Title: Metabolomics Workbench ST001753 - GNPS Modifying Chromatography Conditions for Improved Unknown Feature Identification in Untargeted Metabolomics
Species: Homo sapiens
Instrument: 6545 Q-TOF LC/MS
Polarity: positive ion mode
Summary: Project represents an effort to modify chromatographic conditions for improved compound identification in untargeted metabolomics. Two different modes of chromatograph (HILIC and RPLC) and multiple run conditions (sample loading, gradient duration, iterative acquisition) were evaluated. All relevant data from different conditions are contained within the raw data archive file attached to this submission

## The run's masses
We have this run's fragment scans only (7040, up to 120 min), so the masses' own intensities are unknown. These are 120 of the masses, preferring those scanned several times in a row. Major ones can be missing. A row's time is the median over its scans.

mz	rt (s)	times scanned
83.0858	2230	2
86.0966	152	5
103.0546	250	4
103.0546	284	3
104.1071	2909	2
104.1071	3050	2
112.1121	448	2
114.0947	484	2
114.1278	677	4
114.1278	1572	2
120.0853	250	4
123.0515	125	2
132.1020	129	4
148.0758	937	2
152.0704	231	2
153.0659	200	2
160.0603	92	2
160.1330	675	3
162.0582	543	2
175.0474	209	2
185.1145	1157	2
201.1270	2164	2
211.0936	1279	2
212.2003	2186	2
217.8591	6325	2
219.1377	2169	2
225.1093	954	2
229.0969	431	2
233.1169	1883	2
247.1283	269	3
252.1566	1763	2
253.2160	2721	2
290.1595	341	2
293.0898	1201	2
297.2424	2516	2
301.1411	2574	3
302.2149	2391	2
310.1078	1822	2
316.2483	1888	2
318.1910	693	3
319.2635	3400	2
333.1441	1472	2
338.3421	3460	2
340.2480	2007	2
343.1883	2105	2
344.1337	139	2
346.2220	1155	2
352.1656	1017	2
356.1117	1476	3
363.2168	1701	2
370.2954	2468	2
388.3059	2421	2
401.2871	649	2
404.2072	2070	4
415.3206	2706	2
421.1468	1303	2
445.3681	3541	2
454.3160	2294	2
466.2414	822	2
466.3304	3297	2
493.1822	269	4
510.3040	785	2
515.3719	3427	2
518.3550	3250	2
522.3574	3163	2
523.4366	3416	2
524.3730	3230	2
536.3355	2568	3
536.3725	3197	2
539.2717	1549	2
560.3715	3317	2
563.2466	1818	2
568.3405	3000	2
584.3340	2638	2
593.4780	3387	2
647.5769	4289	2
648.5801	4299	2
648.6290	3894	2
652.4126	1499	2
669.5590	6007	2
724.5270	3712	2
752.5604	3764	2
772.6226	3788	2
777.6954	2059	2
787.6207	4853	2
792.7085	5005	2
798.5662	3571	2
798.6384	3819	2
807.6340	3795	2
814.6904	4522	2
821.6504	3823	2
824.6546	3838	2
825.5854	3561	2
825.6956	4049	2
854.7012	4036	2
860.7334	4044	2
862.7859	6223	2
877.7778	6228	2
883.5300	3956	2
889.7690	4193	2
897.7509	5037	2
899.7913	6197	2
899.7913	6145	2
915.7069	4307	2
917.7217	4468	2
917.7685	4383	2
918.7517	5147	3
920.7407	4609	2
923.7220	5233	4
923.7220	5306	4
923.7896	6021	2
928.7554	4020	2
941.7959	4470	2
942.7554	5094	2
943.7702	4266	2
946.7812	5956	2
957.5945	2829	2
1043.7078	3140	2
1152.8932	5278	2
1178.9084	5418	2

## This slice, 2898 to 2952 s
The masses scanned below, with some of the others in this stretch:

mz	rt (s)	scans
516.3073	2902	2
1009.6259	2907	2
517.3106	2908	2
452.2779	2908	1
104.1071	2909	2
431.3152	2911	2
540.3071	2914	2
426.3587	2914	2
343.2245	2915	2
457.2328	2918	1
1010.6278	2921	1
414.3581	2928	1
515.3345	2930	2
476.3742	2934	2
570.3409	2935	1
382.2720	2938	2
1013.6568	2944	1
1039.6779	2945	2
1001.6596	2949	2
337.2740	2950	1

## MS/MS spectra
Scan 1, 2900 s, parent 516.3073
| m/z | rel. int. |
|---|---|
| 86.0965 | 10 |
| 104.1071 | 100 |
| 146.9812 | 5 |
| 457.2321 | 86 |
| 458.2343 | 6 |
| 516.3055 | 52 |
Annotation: Best ion formula, uncertain: C24H48NNaO7P+. Another ion of the same compound would help confirm this.
Fragment ions:
  86.0965 C5H12N+
  104.1071 C5H14NO+
  146.9812 C2H5NaO4P+
  457.2321 C21H39NaO7P+ loss of C3H9N
  516.3055 C24H48NNaO7P+ precursor

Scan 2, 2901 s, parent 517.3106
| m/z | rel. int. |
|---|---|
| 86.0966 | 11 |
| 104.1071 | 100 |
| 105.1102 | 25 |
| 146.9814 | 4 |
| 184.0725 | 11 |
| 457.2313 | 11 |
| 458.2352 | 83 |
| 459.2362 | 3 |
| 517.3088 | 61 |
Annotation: Mass differences fit C3H9N to 458.2352. Low-mass fragments fit 104.1071 C5H14NO+, 86.0966 C5H12N+. Often a marker: 104.1071 (choline); isomers are possible. No formula scored well. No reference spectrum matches.

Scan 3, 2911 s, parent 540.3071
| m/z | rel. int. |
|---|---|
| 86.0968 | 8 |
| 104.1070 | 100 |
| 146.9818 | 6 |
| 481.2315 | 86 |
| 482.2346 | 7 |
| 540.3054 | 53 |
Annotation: Likely formula C26H48NO7P ([M+Na]+, ion C26H48NNaO7P+). Class: Glycerophospholipids.
Fragment ions:
  86.0968 C5H12N+
  104.1070 C5H14NO+
  146.9818 C2H5NaO4P+
  481.2315 C23H39NaO7P+ loss of C3H9N
  540.3054 C26H48NNaO7P+ precursor

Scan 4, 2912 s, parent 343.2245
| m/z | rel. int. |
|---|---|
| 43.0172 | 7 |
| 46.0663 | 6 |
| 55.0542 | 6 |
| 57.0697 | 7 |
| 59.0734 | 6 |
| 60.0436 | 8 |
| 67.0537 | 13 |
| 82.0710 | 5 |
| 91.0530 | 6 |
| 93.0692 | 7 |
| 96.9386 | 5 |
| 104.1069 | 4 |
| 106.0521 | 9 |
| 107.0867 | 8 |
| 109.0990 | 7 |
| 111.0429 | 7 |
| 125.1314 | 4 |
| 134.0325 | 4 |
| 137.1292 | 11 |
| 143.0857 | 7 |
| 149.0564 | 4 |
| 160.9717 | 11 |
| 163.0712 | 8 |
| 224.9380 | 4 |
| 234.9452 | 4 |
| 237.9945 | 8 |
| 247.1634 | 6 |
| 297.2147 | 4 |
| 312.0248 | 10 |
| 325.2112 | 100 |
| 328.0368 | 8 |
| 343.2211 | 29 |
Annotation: Low-mass fragments fit 143.0857 C11H11+, 93.0692 C7H9+, 67.0537 C5H7+, 60.0436 C2H6NO+, 57.0697 C4H9+, 55.0542 C4H7+, 43.0172 C2H3O+. No formula scored well. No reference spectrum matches.

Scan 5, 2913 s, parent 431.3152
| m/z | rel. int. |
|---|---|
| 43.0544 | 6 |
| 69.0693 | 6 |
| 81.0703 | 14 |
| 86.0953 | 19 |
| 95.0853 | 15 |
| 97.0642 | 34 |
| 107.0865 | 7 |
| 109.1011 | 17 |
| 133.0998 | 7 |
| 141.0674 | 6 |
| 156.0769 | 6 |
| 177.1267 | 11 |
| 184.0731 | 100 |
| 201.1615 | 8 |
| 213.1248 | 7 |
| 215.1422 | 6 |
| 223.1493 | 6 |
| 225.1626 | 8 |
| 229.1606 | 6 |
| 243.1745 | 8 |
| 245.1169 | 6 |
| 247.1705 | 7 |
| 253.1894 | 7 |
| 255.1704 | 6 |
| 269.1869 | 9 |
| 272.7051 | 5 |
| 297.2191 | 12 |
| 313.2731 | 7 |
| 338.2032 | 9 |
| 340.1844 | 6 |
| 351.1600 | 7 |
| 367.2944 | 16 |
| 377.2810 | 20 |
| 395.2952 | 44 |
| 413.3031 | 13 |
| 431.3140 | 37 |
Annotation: Mass differences fit H2O to 413.3031. Low-mass fragments fit 109.1011 C8H13+, 95.0853 C7H11+, 81.0703 C6H9+, 69.0693 C5H9+, 43.0544 C3H7+. No formula scored well. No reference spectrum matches.

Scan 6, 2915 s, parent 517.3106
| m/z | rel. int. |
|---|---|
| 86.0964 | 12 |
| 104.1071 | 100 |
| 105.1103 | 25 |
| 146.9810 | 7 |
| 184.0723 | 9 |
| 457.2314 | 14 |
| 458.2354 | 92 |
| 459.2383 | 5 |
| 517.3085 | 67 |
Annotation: Mass differences fit C3H9N to 458.2354. Low-mass fragments fit 104.1071 C5H14NO+, 86.0964 C5H12N+. Often a marker: 104.1071 (choline); isomers are possible. Tentative formulas, best first: C25H45N2O9+, score 0.10. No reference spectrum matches.

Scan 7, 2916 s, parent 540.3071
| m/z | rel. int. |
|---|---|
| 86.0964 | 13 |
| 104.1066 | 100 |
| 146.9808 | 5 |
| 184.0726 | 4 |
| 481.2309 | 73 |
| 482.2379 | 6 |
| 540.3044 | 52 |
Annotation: Likely formula C26H48NO7P ([M+Na]+, ion C26H48NNaO7P+). Class: Glycerophospholipids.
Fragment ions:
  86.0964 C5H12N+
  104.1066 C5H14NO+
  146.9808 C2H5NaO4P+
  481.2309 C23H39NaO7P+ loss of C3H9N
  540.3044 C26H48NNaO7P+ precursor

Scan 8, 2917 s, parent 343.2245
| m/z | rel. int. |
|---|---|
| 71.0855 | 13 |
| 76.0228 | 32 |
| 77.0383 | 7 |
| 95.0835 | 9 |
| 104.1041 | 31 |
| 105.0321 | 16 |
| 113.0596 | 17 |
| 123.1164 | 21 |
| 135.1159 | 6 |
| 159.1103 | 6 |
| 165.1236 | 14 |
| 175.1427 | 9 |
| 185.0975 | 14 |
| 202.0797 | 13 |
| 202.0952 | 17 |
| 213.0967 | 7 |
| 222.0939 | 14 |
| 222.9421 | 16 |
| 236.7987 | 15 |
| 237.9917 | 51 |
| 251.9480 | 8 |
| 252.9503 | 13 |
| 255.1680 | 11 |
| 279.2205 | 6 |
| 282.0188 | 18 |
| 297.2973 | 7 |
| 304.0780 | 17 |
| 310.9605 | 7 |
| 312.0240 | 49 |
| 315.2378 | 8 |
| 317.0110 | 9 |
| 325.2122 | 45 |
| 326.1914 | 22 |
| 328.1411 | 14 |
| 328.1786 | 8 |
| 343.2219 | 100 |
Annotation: Best ion formula, uncertain: C20H32NaO3+. Some main peaks are unassigned, so the spectrum may be mixed.

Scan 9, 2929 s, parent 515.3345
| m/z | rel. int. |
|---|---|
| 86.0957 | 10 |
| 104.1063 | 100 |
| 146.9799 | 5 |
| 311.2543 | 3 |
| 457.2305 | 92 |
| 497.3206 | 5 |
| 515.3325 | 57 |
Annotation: Low-mass fragments fit 104.1063 C5H14NO+, 86.0957 C5H12N+. Often a marker: 104.1063 (choline); isomers are possible. No formula scored well. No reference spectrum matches.

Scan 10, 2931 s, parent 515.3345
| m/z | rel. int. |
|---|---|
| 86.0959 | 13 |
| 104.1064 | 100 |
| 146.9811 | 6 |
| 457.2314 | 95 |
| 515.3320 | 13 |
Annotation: Low-mass fragments fit 104.1064 C5H14NO+, 86.0959 C5H12N+. Often a marker: 104.1064 (choline); isomers are possible. No formula scored well. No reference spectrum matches.

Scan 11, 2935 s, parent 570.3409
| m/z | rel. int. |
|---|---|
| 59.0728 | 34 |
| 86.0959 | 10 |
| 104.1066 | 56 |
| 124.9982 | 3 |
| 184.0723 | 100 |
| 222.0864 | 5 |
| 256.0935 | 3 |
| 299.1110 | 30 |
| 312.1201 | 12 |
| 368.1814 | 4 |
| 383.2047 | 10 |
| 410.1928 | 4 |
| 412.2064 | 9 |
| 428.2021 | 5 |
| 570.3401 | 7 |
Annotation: Low-mass fragments fit 104.1066 C5H14NO+, 86.0959 C5H12N+. Often a marker: 104.1066 (choline); isomers are possible. No formula scored well. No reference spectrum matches.

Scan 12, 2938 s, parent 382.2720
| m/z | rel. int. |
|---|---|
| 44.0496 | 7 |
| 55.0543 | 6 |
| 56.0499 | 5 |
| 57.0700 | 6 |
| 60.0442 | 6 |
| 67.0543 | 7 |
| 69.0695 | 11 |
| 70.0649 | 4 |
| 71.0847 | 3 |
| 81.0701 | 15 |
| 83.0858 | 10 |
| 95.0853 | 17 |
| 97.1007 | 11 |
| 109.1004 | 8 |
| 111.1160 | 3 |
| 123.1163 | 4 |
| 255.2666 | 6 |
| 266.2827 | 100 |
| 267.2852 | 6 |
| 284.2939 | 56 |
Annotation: [M+H]+ of SPBP 18:0;O2, C18H40NO5P.
Fragment ions:
  44.0496 C2H6N+
  55.0543 C4H7+
  56.0499 C3H6N+
  57.0700 C4H9+
  60.0442 C2H6NO+
  67.0543 C5H7+
  69.0695 C5H9+
  70.0649 C4H8N+
  81.0701 C6H9+
  83.0858 C6H11+
  95.0853 C7H11+
  97.1007 C7H13+
  109.1004 C8H13+
  255.2666 C17H35O+ loss of CH6NO4P
  284.2939 C18H38NO+ loss of H3PO4

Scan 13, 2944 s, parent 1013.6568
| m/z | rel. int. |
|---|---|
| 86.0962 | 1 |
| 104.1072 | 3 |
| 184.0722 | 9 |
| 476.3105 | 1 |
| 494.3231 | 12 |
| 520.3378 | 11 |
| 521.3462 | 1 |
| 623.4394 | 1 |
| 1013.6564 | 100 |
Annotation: Low-mass fragments fit 104.1072 C5H14NO+, 86.0962 C5H12N+. Often a marker: 104.1072 (choline); isomers are possible. No formula scored well. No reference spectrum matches.

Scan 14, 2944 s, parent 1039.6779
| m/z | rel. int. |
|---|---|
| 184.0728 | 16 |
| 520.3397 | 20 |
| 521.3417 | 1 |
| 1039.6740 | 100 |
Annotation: Best ion formula, uncertain: C52H101N2O14P2+.

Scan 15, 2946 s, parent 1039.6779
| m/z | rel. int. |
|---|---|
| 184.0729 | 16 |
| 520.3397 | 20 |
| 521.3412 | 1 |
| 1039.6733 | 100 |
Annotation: Best ion formula, uncertain: C52H101N2O14P2+.

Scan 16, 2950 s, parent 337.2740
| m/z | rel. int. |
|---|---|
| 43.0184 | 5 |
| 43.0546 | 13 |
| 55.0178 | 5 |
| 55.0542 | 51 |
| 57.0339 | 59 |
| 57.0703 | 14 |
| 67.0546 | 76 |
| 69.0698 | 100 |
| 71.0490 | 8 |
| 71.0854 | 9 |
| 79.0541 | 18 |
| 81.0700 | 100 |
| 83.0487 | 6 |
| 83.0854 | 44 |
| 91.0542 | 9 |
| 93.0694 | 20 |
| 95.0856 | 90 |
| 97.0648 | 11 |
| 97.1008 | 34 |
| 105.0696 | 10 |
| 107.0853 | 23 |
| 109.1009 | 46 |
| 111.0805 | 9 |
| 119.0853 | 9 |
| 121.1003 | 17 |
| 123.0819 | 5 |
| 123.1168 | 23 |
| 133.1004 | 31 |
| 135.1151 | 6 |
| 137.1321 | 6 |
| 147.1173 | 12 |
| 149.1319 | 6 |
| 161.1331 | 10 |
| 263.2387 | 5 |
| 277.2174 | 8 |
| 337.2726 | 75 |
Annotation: Likely the lipid MG 18:2 (C21H38O4, [M+H-H2O]+).
Fragment ions:
  43.0184 C2H3O+
  43.0546 C3H7+
  55.0178 C3H3O+
  55.0542 C4H7+
  57.0339 C3H5O+
  57.0703 C4H9+
  67.0546 C5H7+
  69.0698 C5H9+
  71.0490 C4H7O+
  71.0854 C5H11+
  79.0541 C6H7+
  81.0700 C6H9+
  83.0487 C5H7O+
  83.0854 C6H11+
  91.0542 C7H7+
  93.0694 C7H9+
  95.0856 C7H11+
  97.0648 C6H9O+
  97.1008 C7H13+
  105.0696 C8H9+
  107.0853 C8H11+
  109.1009 C8H13+
  111.0805 C7H11O+
  119.0853 C9H11+
  121.1003 C9H13+
  123.1168 C9H15+
  133.1004 C10H13+
  137.1321 C10H17+
  147.1173 C11H15+ loss of C10H22O3
  149.1319 C11H17+ loss of C10H20O3
  161.1331 C12H17+ loss of C9H20O3
  337.2726 C21H37O3+ precursor

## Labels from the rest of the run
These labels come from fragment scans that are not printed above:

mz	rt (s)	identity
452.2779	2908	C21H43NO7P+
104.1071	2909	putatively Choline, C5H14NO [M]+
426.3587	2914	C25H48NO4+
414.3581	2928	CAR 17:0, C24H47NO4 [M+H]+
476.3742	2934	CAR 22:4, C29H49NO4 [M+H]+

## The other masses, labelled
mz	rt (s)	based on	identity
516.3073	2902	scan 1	tentatively C24H48NNaO7P+
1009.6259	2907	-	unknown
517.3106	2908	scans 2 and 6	unknown
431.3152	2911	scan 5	unknown
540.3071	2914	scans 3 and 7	probably C26H48NO7P [M+Na]+
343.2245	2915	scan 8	tentatively C20H32NaO3+ (the spectrum may be mixed)
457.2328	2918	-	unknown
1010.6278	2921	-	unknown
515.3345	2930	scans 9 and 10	unknown
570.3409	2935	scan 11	unknown
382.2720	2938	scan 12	SPBP 18:0;O2, C18H40NO5P [M+H]+
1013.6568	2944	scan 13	unknown
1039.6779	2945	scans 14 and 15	tentatively C52H101N2O14P2+
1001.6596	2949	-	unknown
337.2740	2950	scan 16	likely MG 18:2, C21H38O4 [M+H-H2O]+